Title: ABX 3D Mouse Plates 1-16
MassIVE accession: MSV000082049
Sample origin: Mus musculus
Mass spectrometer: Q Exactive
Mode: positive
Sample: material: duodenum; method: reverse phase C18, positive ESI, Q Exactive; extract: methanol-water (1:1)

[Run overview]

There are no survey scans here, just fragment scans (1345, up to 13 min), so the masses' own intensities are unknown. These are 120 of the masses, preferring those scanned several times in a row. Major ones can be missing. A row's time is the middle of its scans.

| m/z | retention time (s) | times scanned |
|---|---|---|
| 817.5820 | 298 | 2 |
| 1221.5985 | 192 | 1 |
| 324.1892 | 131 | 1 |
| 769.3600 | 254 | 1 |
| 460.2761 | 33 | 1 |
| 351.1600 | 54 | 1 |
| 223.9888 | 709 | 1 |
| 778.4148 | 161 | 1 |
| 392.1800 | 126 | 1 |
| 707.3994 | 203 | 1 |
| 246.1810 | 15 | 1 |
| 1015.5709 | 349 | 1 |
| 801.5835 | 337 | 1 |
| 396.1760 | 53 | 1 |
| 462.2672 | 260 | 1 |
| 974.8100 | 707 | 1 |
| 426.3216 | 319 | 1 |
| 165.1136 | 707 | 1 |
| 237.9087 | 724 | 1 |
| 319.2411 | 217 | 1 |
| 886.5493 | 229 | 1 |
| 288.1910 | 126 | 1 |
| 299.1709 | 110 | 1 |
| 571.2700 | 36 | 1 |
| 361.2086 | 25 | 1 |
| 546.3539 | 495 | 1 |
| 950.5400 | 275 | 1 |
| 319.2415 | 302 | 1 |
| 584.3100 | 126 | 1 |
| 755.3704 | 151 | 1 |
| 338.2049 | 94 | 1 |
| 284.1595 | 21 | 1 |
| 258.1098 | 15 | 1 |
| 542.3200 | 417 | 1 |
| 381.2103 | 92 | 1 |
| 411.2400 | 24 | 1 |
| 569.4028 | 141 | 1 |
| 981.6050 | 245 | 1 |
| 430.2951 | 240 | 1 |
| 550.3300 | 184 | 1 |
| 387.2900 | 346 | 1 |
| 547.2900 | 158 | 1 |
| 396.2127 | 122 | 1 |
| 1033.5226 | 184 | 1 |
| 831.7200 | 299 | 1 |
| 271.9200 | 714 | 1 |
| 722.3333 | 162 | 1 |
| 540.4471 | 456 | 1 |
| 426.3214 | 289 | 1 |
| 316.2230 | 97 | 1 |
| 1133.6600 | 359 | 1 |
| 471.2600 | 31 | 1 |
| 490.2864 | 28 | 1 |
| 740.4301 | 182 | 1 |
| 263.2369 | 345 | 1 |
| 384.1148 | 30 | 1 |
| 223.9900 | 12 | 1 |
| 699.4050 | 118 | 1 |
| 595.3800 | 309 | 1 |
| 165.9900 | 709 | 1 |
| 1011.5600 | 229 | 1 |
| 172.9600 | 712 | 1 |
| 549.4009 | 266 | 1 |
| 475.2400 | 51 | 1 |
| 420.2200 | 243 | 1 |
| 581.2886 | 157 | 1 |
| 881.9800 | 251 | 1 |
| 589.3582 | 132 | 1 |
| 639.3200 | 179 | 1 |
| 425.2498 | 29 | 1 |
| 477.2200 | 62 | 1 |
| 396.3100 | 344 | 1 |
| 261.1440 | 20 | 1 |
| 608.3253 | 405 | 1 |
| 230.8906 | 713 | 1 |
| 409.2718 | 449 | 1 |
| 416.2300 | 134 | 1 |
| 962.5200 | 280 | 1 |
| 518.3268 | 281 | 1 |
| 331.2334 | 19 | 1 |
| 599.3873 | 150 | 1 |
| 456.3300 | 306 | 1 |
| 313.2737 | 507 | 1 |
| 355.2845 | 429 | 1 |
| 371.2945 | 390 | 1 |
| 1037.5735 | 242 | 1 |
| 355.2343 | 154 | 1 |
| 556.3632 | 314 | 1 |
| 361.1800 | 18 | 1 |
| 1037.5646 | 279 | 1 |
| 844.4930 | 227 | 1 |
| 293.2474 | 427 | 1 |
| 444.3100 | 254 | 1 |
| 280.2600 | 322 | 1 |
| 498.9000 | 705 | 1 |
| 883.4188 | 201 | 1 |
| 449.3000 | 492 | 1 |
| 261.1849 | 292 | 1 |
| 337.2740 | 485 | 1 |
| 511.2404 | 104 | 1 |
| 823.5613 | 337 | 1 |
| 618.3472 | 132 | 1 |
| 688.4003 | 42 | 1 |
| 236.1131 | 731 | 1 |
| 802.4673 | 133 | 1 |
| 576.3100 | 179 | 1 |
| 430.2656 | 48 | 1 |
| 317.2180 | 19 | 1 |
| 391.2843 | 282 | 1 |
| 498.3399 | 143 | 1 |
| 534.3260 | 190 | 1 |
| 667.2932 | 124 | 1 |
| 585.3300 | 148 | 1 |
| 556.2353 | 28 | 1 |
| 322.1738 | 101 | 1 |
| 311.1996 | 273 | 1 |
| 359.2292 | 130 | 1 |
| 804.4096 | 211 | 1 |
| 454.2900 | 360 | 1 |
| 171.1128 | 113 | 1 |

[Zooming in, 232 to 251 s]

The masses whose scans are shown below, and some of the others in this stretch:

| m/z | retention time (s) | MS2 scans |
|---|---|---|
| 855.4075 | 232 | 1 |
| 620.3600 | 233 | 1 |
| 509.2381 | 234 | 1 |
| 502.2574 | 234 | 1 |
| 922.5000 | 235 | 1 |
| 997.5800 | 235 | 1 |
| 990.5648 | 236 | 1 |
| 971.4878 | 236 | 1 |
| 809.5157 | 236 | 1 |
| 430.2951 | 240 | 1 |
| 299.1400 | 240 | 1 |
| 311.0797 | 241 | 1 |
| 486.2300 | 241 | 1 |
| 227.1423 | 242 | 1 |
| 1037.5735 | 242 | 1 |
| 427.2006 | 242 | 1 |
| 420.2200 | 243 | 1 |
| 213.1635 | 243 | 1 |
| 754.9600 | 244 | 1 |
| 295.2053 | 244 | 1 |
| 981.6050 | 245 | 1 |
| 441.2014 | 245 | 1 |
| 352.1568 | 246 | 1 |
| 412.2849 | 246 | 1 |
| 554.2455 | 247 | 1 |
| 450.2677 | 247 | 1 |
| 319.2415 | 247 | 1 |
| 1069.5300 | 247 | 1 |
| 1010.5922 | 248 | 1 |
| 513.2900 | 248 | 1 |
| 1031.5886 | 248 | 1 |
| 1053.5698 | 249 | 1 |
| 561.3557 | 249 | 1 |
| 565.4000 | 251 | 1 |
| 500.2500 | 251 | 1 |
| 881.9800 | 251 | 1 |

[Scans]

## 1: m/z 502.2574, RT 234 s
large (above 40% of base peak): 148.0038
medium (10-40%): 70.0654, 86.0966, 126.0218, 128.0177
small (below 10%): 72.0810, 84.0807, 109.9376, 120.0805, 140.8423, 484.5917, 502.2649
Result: Small ions: 86.0966 C5H12N+, 72.0810 C4H10N+, 70.0654 C4H8N+. Possible markers: 86.0966 (leucine or isoleucine immonium). No formula scored well. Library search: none.

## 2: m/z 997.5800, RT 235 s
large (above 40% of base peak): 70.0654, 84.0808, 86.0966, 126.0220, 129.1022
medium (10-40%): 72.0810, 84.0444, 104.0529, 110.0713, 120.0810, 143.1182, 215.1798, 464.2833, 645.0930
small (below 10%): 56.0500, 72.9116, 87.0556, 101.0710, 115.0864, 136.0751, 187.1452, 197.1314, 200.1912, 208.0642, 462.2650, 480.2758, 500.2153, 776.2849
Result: Small ions: 143.1182 C7H15N2O+, 120.0810 C8H10N+, 115.0864 C5H11N2O+, 110.0713 C5H8N3+, 101.0710 C4H9N2O+, 87.0556 C3H7N2O+, 86.0966 C5H12N+, 84.0808 C5H10N+, 84.0444 C4H6NO+, 72.0810 C4H10N+, 70.0654 C4H8N+, 56.0500 C3H6N+. Possible markers: 120.0810 (phenylalanine immonium), 86.0966 (leucine or isoleucine immonium), 84.0808 (lysine or pipecolate immonium). No formula scored well. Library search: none.

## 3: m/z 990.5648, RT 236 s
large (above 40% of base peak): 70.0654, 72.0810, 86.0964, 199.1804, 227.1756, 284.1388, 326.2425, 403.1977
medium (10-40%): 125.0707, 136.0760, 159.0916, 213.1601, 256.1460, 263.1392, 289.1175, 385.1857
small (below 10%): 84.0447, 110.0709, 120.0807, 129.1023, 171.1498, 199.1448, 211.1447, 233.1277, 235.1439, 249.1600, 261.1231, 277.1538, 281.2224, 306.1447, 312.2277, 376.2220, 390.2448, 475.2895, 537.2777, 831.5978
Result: Ion C51H76N9O11+, likely [M+H]+ of C51H75N9O11; structure open. Likely class: Polypeptides.
Peaks:
m/z 70.0654 C4H8N+
m/z 72.0810 C4H10N+
m/z 84.0447 C4H6NO+
m/z 86.0964 C5H12N+
m/z 110.0709 C5H8N3+
m/z 120.0807 C8H10N+
m/z 125.0707 C6H9N2O+
m/z 136.0760 C8H10NO+
m/z 159.0916 C10H11N2+
m/z 171.1498 C9H19N2O+
m/z 199.1448 C10H19N2O2+
m/z 199.1804 C11H23N2O+
m/z 211.1447 C11H19N2O2+
m/z 213.1601 C11H21N2O2+
m/z 227.1756 C12H23N2O2+
m/z 233.1277 C13H17N2O2+
m/z 235.1439 C13H19N2O2+
m/z 249.1600 C14H21N2O2+
m/z 256.1460 C17H20O2+•
m/z 261.1231 C14H17N2O3+
m/z 263.1392 C14H19N2O3+
m/z 281.2224 C16H29N2O2+
m/z 284.1388 C16H18N3O2+
m/z 289.1175 C15H17N2O4+
m/z 306.1447 C15H20N3O4+
m/z 312.2277 C16H30N3O3+
m/z 390.2448 C15H32N7O5+

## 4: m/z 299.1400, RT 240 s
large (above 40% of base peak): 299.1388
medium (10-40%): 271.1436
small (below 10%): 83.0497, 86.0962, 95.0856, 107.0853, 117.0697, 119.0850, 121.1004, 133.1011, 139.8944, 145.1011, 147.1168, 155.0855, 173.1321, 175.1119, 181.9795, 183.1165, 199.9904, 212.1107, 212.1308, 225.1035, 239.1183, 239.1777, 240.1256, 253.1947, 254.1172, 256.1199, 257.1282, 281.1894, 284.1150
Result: Reads as calcium adduct ion (CaC10H28N2O3Cl+).

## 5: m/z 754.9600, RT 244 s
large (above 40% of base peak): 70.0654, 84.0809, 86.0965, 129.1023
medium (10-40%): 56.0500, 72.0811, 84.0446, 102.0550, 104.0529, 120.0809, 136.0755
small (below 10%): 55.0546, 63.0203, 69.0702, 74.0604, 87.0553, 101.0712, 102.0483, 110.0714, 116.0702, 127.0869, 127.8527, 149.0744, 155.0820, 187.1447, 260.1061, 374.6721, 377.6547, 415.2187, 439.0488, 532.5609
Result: Small ions: 155.0820 C7H11N2O2+, 136.0755 C8H10NO+, 120.0809 C8H10N+, 110.0714 C5H8N3+, 102.0550 C4H8NO2+, 101.0712 C4H9N2O+, 86.0965 C5H12N+, 84.0809 C5H10N+, 84.0446 C4H6NO+, 72.0811 C4H10N+, 70.0654 C4H8N+, 56.0500 C3H6N+. Possible markers: 136.0755 (tyrosine immonium), 120.0809 (phenylalanine immonium), 86.0965 (leucine or isoleucine immonium). No formula scored well. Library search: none.

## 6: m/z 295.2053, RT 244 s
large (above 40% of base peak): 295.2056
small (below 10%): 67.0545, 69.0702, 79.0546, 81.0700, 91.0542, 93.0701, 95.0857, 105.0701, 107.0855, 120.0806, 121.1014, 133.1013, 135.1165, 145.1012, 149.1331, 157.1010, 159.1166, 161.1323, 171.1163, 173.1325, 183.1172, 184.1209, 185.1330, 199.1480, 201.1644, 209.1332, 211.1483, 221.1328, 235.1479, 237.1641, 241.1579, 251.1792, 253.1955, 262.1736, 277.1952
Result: The ion is best explained as C21H27O+.
Peaks:
m/z 67.0545 C5H7+
m/z 69.0702 C5H9+
m/z 79.0546 C6H7+
m/z 81.0700 C6H9+
m/z 91.0542 C7H7+
m/z 93.0701 C7H9+
m/z 95.0857 C7H11+
m/z 105.0701 C8H9+ loss of C13H18O
m/z 107.0855 C8H11+ loss of C13H16O
m/z 121.1014 C9H13+ loss of C12H14O
m/z 133.1013 C10H13+ loss of C11H14O
m/z 135.1165 C10H15+ loss of C11H12O
m/z 145.1012 C11H13+ loss of C10H14O
m/z 149.1331 C11H17+ loss of C10H10O
m/z 157.1010 C12H13+ loss of C9H14O
m/z 159.1166 C12H15+ loss of C9H12O
m/z 161.1323 C12H17+ loss of C9H10O
m/z 171.1163 C13H15+ loss of C8H12O
m/z 173.1325 C13H17+ loss of C8H10O
m/z 183.1172 C14H15+ loss of C7H12O
m/z 185.1330 C14H17+ loss of C7H10O
m/z 199.1480 C15H19+ loss of C6H8O
m/z 201.1644 C15H21+ loss of C6H6O
m/z 209.1332 C16H17+ loss of C5H10O
m/z 211.1483 C16H19+ loss of C5H8O
m/z 221.1328 C17H17+ loss of C4H10O
m/z 235.1479 C18H19+ loss of C3H8O
m/z 237.1641 C18H21+ loss of C3H6O
m/z 241.1579 C17H21O+ loss of C4H6
m/z 251.1792 C19H23+ loss of C2H4O
m/z 253.1955 C19H25+ loss of C2H2O
m/z 277.1952 C21H25+ loss of H2O
m/z 295.2056 precursor

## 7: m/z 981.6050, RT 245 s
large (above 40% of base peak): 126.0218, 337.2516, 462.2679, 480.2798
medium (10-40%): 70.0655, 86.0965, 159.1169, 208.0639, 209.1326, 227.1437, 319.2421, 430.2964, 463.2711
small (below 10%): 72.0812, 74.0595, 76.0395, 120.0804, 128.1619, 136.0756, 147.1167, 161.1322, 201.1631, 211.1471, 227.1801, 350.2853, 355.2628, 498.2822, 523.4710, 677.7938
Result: Small ions: 161.1322 C12H17+, 159.1169 C12H15+, 147.1167 C11H15+, 136.0756 C8H10NO+, 120.0804 C8H10N+, 86.0965 C5H12N+, 76.0395 C2H6NO2+, 72.0812 C4H10N+, 70.0655 C4H8N+. Possible markers: 86.0965 (leucine or isoleucine immonium), 70.0655 (proline immonium). No formula scored well. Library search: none.

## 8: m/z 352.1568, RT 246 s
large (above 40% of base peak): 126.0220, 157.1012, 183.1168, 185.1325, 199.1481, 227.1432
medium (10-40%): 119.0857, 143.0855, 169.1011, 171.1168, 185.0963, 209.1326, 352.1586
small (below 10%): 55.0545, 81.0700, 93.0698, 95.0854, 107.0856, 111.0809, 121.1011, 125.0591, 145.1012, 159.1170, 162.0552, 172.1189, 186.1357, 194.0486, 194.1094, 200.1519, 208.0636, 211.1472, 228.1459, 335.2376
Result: Best ion formula, uncertain: C18H26NO4S+.
Peaks:
m/z 93.0698 C7H9+
m/z 119.0857 C9H11+
m/z 126.0220 C2H8NO3S+
m/z 143.0855 C11H11+
m/z 145.1012 C11H13+
m/z 157.1012 C12H13+ loss of C6H13NO4S
m/z 162.0552 C9H8NO2+ loss of C9H18O2S
m/z 169.1011 C13H13+ loss of C5H13NO4S
m/z 171.1168 C13H15+ loss of C5H11NO4S
m/z 183.1168 C14H15+ loss of C4H11NO4S
m/z 185.0963 C13H13O+ loss of C5H13NO3S
m/z 185.1325 C14H17+ loss of C4H9NO4S
m/z 199.1481 C15H19+ loss of C3H7NO4S
m/z 208.0636 C7H14NO4S+ loss of C11H12
m/z 209.1326 C16H17+
m/z 227.1432 C16H19O+ loss of C2H7NO3S
m/z 352.1586 precursor

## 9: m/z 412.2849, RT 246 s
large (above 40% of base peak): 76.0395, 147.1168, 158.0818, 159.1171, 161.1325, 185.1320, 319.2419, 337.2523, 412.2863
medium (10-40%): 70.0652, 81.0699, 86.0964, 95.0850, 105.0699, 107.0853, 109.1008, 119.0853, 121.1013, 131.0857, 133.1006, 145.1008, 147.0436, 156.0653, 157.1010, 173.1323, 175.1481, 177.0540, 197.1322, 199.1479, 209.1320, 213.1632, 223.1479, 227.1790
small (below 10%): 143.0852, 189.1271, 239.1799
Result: Level 3: related to the [M+H-2H2O]+ ion of Glycoursodeoxycholic acid, CC(CCC(=O)NCC(=O)O)C1CCC2C3C(O)CC4CC(O)CCC4(C)C3CCC12C, with -H2 (-2.0157 Da). (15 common, 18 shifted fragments) That gives C26H38NO3+. The scaffold is a hypothesis.
Peaks:
m/z 76.0395 C2H6NO2+
m/z 81.0699 C6H9+
m/z 95.0850 C7H11+
m/z 105.0699 C8H9+
m/z 107.0853 C8H11+
m/z 109.1008 C8H13+
m/z 119.0853 C9H11+
m/z 121.1013 C9H13+
m/z 131.0857 C10H11+
m/z 133.1006 C10H13+
m/z 143.0852 C11H11+
m/z 145.1008 C11H13+
m/z 147.1168 C11H15+
m/z 156.0653 C7H10NO3+
m/z 157.1010 C12H13+
m/z 158.0818 C7H12NO3+
m/z 159.1171 C12H15+
m/z 161.1325 C12H17+
m/z 173.1323 C13H17+
m/z 175.1481 C13H19+
m/z 185.1320 C14H17+
m/z 189.1271 C13H17O+
m/z 197.1322 C15H17+
m/z 199.1479 C15H19+
m/z 209.1320 C16H17+
m/z 213.1632 C16H21+ loss of C10H17NO3
m/z 223.1479 C17H19+ loss of C9H19NO3
m/z 227.1790 C17H23+ loss of C9H15NO3
m/z 239.1799 C18H23+ loss of C8H15NO3
m/z 319.2419 C24H31+ loss of C2H7NO3
m/z 337.2523 C24H33O+ loss of C2H5NO2
m/z 412.2863 precursor

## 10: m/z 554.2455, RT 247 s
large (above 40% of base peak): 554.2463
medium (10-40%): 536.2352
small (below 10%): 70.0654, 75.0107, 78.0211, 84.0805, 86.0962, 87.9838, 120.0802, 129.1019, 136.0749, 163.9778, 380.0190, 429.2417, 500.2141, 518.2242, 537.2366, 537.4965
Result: Neutral losses: H2O to 536.2352, 2 H2O to 518.2242, 3 H2O to 500.2141. Small ions: 86.0962 C5H12N+, 70.0654 C4H8N+. Possible markers: 86.0962 (leucine or isoleucine immonium), 70.0654 (proline immonium). No formula scored well. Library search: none.

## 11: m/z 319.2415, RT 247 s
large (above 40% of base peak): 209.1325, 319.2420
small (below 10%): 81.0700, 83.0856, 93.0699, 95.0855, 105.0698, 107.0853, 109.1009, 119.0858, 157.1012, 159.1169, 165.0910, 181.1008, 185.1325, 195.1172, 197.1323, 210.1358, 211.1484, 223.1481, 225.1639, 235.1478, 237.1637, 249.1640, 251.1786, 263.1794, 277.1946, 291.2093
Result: Best ion formula, uncertain: C24H31+. A better scan would help confirm this.
Peaks:
m/z 81.0700 C6H9+
m/z 95.0855 C7H11+
m/z 159.1169 C12H15+ loss of C12H16
m/z 209.1325 C16H17+ loss of C8H14
m/z 211.1484 C16H19+ loss of C8H12
m/z 223.1481 C17H19+ loss of C7H12
m/z 237.1637 C18H21+ loss of C6H10
m/z 249.1640 C19H21+ loss of C5H10
m/z 263.1794 C20H23+ loss of C4H8
m/z 277.1946 C21H25+ loss of C3H6
m/z 319.2420 precursor

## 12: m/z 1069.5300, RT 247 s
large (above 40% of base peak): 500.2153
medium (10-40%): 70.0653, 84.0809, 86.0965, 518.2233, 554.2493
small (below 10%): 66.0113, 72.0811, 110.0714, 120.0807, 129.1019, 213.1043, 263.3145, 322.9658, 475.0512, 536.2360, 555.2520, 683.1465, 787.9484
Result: Small ions: 120.0807 C8H10N+, 110.0714 C5H8N3+, 86.0965 C5H12N+, 84.0809 C5H10N+, 72.0811 C4H10N+, 70.0653 C4H8N+. Possible markers: 86.0965 (leucine or isoleucine immonium), 84.0809 (lysine or pipecolate immonium), 70.0653 (proline immonium). No formula scored well. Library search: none.

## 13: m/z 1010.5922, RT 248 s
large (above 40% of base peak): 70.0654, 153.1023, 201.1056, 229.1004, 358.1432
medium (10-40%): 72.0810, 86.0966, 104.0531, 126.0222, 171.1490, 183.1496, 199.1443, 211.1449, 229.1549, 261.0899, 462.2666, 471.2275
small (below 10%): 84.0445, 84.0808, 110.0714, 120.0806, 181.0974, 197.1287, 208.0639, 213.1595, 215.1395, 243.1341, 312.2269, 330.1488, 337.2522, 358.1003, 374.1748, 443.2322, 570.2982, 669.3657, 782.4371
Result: Small ions: 153.1023 C8H13N2O+, 86.0966 C5H12N+, 72.0810 C4H10N+, 70.0654 C4H8N+. Possible markers: 86.0966 (leucine or isoleucine immonium), 70.0654 (proline immonium). No formula scored well. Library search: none.

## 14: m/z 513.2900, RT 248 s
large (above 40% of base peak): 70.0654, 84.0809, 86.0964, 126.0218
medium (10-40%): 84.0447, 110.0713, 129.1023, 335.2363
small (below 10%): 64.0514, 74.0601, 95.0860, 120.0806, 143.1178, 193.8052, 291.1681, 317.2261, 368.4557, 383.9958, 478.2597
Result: Small ions: 143.1178 C7H15N2O+, 120.0806 C8H10N+, 110.0713 C5H8N3+, 95.0860 C7H11+, 86.0964 C5H12N+, 84.0809 C5H10N+, 84.0447 C4H6NO+, 74.0601 C3H8NO+, 70.0654 C4H8N+. Possible markers: 110.0713 (histidine immonium), 86.0964 (leucine or isoleucine immonium), 84.0809 (lysine or pipecolate immonium). No formula scored well. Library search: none.

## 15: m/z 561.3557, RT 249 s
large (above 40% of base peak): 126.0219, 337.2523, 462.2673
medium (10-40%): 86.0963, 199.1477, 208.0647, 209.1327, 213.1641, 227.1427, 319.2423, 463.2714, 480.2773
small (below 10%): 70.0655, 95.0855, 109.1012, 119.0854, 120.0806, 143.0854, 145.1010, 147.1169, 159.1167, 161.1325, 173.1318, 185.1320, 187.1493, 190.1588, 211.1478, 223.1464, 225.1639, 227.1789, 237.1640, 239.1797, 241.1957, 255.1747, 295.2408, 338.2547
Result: Ion C28H53N2O7S+, likely [M+NH4]+ of C28H49NO7S; structure open.
Peaks:
m/z 70.0655 C4H8N+
m/z 86.0963 C5H12N+
m/z 120.0806 C8H10N+
m/z 126.0219 C2H8NO3S+
m/z 159.1167 C12H15+
m/z 199.1477 C15H19+
m/z 208.0647 C7H14NO4S+
m/z 213.1641 C16H21+
m/z 227.1427 C16H19O+
m/z 227.1789 C17H23+
m/z 319.2423 C16H35N2O2S+
m/z 337.2523 C16H37N2O3S+
m/z 462.2673 C26H40NO4S+
m/z 480.2773 C26H42NO5S+

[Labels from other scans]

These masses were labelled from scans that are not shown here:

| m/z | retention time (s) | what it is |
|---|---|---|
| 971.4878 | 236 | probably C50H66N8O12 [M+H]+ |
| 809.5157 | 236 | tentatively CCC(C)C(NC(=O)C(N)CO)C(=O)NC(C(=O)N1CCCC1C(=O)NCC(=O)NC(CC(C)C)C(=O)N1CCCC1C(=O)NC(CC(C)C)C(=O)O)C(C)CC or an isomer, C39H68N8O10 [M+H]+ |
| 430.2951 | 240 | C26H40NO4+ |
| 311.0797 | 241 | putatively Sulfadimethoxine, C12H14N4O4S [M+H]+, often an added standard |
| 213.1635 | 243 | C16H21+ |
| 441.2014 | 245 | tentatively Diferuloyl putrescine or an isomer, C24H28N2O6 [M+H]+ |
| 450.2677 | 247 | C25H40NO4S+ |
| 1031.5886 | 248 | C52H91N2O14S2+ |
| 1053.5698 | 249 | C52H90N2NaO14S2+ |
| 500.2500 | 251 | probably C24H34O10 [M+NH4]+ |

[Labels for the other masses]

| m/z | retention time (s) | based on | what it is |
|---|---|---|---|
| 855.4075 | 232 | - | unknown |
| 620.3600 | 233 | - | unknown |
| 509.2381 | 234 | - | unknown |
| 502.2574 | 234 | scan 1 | unknown |
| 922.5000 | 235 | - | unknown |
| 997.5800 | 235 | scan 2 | unknown |
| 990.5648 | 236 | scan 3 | probably C51H75N9O11 [M+H]+ |
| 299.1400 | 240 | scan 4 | probably a calcium adduct ion |
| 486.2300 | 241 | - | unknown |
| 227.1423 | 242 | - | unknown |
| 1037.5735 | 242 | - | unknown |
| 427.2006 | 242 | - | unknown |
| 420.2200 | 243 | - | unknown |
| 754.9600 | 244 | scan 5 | unknown |
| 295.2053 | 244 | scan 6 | C21H27O+ |
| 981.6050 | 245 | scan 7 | unknown |
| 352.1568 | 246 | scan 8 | tentatively C18H26NO4S+ |
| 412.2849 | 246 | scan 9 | C26H38NO3+ |
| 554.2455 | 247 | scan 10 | unknown |
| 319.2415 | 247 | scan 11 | tentatively C24H31+ |
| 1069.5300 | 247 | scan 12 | unknown |
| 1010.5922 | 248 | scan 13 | unknown |
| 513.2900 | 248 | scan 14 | unknown |
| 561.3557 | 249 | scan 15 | probably C28H49NO7S [M+NH4]+ |
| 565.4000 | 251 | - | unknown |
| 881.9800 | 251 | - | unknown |